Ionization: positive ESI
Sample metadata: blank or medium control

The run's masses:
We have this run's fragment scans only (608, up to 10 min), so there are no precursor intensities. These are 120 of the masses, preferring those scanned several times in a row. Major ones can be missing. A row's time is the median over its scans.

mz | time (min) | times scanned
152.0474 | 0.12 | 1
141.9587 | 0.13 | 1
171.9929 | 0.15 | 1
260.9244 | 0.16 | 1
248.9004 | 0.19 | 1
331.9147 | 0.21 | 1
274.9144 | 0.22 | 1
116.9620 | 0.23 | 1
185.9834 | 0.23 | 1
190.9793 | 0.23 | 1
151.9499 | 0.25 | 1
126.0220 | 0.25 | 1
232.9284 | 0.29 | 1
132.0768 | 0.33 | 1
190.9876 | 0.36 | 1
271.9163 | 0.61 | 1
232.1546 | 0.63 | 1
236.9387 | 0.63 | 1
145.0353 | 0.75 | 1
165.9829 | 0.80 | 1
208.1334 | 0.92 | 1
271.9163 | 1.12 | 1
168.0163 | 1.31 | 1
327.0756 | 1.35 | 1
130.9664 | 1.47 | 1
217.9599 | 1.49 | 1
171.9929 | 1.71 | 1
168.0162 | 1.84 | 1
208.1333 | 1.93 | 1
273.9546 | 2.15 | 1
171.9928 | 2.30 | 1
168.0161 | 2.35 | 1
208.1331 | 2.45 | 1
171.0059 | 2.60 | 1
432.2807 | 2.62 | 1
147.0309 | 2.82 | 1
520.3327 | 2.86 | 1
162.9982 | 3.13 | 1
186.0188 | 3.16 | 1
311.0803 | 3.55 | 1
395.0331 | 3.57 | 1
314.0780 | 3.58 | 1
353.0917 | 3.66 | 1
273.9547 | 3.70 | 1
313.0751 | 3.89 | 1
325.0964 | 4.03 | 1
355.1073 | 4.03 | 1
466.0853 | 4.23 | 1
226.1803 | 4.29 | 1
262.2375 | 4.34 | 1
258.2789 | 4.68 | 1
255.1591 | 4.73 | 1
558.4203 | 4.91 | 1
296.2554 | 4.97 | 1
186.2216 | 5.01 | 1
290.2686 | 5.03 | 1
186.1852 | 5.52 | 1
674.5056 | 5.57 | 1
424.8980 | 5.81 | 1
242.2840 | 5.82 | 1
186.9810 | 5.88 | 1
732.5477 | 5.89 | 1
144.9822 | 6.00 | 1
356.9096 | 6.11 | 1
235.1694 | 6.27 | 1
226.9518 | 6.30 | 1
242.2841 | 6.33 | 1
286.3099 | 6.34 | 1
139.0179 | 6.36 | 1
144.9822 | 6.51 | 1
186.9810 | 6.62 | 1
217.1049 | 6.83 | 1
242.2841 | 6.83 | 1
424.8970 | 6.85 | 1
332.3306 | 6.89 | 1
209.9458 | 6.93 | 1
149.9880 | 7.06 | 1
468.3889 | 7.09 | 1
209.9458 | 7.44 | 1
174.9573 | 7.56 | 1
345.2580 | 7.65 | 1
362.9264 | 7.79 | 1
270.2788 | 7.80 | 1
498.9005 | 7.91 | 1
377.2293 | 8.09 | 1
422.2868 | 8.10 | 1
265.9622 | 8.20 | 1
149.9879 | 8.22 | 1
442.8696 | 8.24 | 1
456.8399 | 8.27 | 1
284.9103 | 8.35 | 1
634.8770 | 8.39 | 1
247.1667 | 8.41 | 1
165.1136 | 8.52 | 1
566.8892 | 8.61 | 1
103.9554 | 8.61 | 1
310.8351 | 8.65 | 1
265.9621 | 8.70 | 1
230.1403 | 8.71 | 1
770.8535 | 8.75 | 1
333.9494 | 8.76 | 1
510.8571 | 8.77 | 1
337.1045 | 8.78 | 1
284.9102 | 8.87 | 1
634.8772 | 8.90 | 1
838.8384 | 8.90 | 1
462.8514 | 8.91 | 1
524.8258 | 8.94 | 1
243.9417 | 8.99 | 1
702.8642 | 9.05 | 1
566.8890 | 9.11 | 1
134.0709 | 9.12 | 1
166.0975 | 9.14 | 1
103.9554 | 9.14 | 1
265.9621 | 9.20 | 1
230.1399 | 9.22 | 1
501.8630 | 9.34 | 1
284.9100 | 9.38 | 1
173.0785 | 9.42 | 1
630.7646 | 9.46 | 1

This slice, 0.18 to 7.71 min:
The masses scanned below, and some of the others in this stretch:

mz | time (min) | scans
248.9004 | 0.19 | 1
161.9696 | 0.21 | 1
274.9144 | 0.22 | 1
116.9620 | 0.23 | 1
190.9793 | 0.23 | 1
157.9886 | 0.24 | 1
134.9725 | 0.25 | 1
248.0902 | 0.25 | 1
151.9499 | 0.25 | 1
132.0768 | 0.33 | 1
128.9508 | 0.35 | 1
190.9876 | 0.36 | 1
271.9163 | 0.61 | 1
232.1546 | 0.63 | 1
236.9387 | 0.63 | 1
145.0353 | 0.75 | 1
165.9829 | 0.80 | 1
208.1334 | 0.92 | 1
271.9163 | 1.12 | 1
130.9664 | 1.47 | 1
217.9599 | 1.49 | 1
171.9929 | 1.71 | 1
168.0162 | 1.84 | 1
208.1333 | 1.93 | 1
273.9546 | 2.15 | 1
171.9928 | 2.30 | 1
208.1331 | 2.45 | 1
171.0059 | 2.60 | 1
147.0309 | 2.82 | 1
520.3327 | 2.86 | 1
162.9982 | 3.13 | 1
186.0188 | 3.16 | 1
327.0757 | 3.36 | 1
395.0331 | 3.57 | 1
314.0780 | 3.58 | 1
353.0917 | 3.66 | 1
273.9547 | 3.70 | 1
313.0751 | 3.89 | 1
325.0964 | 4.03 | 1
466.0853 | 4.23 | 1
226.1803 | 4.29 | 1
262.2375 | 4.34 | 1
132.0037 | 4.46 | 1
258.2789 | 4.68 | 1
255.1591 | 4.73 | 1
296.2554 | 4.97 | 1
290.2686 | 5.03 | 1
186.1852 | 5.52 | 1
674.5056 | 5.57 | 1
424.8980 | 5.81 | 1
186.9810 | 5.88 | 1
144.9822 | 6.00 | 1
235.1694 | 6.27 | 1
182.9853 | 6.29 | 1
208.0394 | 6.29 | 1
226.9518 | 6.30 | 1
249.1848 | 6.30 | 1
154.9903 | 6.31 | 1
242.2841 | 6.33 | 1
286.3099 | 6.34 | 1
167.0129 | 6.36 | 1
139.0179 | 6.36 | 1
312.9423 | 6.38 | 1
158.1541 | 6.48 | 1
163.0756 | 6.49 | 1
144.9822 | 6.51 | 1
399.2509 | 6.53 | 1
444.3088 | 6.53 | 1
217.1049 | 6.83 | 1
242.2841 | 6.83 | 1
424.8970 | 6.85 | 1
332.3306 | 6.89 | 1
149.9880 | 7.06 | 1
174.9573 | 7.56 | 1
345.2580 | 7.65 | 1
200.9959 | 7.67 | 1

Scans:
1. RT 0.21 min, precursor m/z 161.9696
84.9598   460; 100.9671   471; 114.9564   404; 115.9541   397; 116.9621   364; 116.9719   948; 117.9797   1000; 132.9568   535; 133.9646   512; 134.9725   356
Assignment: Likely inorganic or metal-containing ion.

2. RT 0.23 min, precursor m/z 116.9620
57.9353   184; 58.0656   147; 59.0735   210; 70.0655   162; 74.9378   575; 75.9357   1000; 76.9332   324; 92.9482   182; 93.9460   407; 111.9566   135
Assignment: Likely inorganic or metal-containing ion.

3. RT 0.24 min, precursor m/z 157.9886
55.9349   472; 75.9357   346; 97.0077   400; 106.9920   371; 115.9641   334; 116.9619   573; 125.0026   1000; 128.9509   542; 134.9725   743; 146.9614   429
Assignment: Likely inorganic or metal-containing ion.

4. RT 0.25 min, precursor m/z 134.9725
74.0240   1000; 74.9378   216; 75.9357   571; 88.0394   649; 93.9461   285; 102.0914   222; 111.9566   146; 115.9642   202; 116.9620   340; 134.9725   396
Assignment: Mass differences fit H2O to 116.9620.

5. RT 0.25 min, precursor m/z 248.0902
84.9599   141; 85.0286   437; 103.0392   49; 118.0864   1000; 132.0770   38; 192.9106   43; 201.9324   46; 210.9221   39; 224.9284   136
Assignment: No annotation.

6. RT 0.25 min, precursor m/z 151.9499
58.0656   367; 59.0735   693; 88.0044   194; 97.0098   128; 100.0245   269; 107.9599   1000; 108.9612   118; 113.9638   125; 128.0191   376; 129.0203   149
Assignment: Mass differences fit CO2 to 107.9599.

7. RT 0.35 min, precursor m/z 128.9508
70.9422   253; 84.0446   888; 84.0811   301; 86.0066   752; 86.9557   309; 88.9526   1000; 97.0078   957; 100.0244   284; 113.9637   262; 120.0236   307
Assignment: Probably not a sample metabolite as such: iron adduct ion, FeC2H3NO2+. A better scan would help confirm this.

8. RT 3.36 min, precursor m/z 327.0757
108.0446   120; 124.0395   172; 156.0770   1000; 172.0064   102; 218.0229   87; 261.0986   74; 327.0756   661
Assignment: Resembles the [M+H]+ spectrum of Sulfamethoxazole hydroxylamine (Cc1cc(NS(=O)(=O)c2ccc(NO)cc2)no1, m/z 270.0543); the precursor differs by +C2H3NO. (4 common, 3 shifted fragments) So [M+H]+ of C12H14N4O5S. The scaffold is a hypothesis.
Peak formulas, by exact mass: 108.0446 C6H6NO+; 124.0395 C6H6NO2+; 156.0770 C6H10N3O2+; 172.0064 C6H6NO3S+; 261.0986 C12H13N4O3+ loss of H2O2S; 327.0756 C12H15N4O5S+ (precursor)

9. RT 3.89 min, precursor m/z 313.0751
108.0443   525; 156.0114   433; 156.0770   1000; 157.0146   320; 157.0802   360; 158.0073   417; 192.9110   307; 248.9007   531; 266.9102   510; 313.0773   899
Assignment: Not annotated.

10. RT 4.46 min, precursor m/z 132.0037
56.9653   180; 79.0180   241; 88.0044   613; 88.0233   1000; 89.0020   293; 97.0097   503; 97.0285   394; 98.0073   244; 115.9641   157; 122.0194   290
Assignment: No confident match or formula.

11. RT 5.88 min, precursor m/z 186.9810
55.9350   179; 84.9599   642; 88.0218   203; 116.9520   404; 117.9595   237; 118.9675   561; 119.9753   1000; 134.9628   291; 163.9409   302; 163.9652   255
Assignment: Likely inorganic or metal-containing ion.

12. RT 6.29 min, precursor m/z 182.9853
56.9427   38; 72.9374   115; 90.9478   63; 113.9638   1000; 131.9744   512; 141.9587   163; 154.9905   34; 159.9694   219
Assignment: Likely inorganic or metal-containing ion.

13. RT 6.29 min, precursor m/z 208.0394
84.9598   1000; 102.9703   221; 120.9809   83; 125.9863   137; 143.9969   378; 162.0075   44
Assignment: Probably not a sample metabolite as such: calcium adduct ion, CaC7H10N3O2+.

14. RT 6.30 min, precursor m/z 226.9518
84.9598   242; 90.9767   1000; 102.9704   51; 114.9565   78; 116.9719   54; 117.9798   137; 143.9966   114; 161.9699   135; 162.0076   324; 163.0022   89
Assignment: Likely salt cluster ion.

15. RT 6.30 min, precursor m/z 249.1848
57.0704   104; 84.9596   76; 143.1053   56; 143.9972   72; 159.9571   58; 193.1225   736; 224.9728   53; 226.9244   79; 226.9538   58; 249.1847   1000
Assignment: Tentatively 3',5'-Bis(tert-butyl)-4'-hydroxyacetophenone, CC(=O)c1cc(C(C)(C)C)c(O)c(C(C)(C)C)c1 (C16H24O2, [M+H]+).
Peak formulas, by exact mass: 57.0704 C4H9+; 193.1225 C12H17O2+ loss of C4H8; 249.1847 C16H25O2+ (precursor)
Ranked candidates for C16H24O2 [M+H]+: 3',5'-Bis(tert-butyl)-4'-hydroxyacetophenone, CC(=O)c1cc(C(C)(C)C)c(O)c(C(C)(C)C)c1 (0.58); none of these (0.42)

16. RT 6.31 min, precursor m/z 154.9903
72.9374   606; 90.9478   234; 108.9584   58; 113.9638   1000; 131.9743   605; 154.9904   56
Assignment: Likely inorganic or metal-containing ion.

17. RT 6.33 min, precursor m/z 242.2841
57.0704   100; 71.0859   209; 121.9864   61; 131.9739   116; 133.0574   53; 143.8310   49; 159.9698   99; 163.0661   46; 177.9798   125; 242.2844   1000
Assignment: Composition C16H36N+; not identified further. A better scan would help confirm this.

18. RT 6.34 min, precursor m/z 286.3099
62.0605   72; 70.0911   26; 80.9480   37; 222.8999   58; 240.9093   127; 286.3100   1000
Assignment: Composition C18H40NO+; not identified further. A better scan would help confirm this.

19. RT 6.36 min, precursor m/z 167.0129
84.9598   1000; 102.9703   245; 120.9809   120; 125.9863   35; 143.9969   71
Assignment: Likely inorganic or metal-containing ion.

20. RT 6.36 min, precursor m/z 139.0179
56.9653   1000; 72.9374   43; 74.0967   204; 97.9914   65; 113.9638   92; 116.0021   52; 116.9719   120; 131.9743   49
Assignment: Likely inorganic or metal-containing ion.

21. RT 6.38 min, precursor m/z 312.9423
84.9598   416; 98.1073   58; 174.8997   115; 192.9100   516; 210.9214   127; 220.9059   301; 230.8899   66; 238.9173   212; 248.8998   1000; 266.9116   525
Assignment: Likely inorganic or metal-containing ion.

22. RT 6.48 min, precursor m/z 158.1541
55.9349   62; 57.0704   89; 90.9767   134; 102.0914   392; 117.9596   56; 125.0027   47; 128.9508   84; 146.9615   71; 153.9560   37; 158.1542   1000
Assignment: Ion C9H20NO+, likely [M+H]+ of C9H19NO; structure open.
Peak formulas, by exact mass: 57.0704 C4H9+; 102.0914 C5H12NO+ loss of C4H8; 158.1542 C9H20NO+ (precursor)
Ranked candidates for C9H19NO [M+H]+: 3-methyl-N-(2-methylpropyl)butanamide, CC(C)CNC(=O)CC(C)C (0.06); N-(2-methylpropyl)pentanamide, CCCCC(=O)NCC(C)C (0.06); N,N-dibutylformamide, CCCCN(C=O)CCCC (0.05); none of these (0.83)

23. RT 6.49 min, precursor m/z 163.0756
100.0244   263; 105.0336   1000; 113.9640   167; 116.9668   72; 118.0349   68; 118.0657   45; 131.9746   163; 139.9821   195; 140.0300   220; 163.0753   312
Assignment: Composition C10H11O2+; not identified further.

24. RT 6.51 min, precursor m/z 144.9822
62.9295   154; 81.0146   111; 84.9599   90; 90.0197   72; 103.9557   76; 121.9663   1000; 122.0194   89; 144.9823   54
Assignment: Likely inorganic or metal-containing ion.

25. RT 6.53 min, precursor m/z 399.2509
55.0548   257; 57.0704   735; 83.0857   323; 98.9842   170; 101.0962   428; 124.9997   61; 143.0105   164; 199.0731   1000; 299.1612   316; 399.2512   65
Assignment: [M+H]+ of C18H39O7P, probably Tri(butoxyethyl)phosphate, CCCCOCCOP(=O)(OCCOCCCC)OCCOCCCC. Likely class: Organic phosphoric acids and derivatives.
Peak formulas, by exact mass: 55.0548 C4H7+; 57.0704 C4H9+; 83.0857 C6H11+; 98.9842 H4O4P+; 101.0962 C6H13O+; 124.9997 C2H6O4P+; 143.0105 C2H8O5P+; 199.0731 C6H16O5P+; 299.1612 C12H28O6P+; 399.2512 C18H40O7P+ (precursor)
Ranked candidates for C18H39O7P [M+H]+: Tri(butoxyethyl)phosphate, CCCCOCCOP(=O)(OCCOCCCC)OCCOCCCC (0.86); none of these (0.14)

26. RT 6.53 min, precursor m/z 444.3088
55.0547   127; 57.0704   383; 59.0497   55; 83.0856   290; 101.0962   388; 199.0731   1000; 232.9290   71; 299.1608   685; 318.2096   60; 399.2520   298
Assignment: Ion C20H47NO7P+, likely [M+NH4]+ of C20H43O7P; structure open.
Peak formulas, by exact mass: 55.0547 C4H7+; 57.0704 C4H9+; 59.0497 C3H7O+; 83.0856 C6H11+; 101.0962 C6H13O+; 199.0731 C6H16O5P+; 299.1608 C12H28O6P+; 399.2520 C18H40O7P+ loss of C2H7N

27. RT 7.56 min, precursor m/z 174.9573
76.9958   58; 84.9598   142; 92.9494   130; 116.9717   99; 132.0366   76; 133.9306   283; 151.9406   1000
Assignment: Likely inorganic or metal-containing ion.

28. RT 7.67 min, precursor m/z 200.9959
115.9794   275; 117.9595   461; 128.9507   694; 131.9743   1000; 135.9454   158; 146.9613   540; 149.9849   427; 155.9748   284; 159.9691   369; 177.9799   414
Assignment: Likely inorganic or metal-containing ion.

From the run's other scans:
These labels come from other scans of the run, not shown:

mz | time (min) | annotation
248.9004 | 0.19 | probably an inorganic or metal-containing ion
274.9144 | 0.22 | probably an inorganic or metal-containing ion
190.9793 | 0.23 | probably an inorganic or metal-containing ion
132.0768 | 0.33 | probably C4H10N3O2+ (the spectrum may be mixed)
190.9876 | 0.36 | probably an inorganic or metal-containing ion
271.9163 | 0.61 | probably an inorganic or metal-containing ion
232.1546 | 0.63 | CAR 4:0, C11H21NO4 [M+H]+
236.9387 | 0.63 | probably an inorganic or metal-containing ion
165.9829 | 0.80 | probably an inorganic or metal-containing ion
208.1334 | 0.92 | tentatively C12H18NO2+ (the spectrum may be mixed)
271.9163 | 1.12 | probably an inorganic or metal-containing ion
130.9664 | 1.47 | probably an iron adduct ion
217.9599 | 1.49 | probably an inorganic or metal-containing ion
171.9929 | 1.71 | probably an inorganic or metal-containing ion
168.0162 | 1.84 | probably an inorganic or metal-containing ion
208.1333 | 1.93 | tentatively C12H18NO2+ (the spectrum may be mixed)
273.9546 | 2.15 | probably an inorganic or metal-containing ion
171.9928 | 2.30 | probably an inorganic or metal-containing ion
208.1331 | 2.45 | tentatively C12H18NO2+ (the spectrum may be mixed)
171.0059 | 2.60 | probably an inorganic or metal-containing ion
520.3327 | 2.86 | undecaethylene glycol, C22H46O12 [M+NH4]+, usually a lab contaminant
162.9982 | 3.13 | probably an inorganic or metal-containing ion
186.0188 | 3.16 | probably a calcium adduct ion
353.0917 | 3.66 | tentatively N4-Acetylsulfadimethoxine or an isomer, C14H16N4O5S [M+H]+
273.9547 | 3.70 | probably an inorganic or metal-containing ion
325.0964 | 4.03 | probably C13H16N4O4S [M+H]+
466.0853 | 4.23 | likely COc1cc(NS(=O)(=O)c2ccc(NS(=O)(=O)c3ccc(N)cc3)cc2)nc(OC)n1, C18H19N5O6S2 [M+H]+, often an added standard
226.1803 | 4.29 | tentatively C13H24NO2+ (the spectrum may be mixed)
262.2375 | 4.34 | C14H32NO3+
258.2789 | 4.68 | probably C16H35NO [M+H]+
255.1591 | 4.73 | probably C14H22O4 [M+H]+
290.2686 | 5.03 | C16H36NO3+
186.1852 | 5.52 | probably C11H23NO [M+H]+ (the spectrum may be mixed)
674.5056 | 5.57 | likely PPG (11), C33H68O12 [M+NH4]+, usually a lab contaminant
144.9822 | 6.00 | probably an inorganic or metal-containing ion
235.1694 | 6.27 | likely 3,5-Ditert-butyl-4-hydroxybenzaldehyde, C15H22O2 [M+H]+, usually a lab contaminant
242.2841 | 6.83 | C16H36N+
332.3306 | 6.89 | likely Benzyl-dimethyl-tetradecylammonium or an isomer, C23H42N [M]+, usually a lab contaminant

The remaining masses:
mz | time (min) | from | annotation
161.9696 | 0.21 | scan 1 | probably an inorganic or metal-containing ion
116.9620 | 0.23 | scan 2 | probably an inorganic or metal-containing ion
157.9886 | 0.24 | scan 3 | probably an inorganic or metal-containing ion
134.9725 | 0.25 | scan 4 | unknown
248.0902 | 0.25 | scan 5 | unknown
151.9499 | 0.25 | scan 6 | unknown
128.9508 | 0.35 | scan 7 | probably an iron adduct ion
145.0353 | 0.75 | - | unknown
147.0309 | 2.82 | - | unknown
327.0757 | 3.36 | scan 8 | probably C12H14N4O5S [M+H]+
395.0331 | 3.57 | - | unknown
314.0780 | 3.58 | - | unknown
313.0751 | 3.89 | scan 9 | unknown
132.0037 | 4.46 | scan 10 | unknown
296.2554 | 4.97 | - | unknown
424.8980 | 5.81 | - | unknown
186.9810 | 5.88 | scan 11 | probably an inorganic or metal-containing ion
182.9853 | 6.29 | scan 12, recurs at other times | probably an inorganic or metal-containing ion (perhaps background, or a peak's tail)
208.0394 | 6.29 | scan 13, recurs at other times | probably a calcium adduct ion (perhaps background, or a peak's tail)
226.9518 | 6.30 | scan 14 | probably a salt cluster ion
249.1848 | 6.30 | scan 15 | tentatively 3',5'-Bis(tert-butyl)-4'-hydroxyacetophenone, C16H24O2 [M+H]+, usually a lab contaminant
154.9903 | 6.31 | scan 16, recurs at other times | probably an inorganic or metal-containing ion (perhaps background, or a peak's tail)
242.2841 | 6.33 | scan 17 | probably C16H36N+
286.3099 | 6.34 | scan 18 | probably C18H40NO+
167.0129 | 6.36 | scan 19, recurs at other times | probably an inorganic or metal-containing ion (perhaps background, or a peak's tail)
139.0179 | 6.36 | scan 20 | probably an inorganic or metal-containing ion
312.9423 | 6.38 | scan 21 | probably an inorganic or metal-containing ion
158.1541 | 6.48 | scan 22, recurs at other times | probably C9H19NO [M+H]+ (perhaps background, or a peak's tail)
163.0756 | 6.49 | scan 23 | probably C10H11O2+
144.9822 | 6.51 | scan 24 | probably an inorganic or metal-containing ion
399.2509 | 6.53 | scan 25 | likely Tri(butoxyethyl)phosphate, C18H39O7P [M+H]+, usually a lab contaminant
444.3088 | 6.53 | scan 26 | probably C20H43O7P [M+NH4]+
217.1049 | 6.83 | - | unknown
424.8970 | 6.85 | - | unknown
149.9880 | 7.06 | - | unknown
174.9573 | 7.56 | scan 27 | probably an inorganic or metal-containing ion
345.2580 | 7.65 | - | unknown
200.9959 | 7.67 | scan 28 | probably an inorganic or metal-containing ion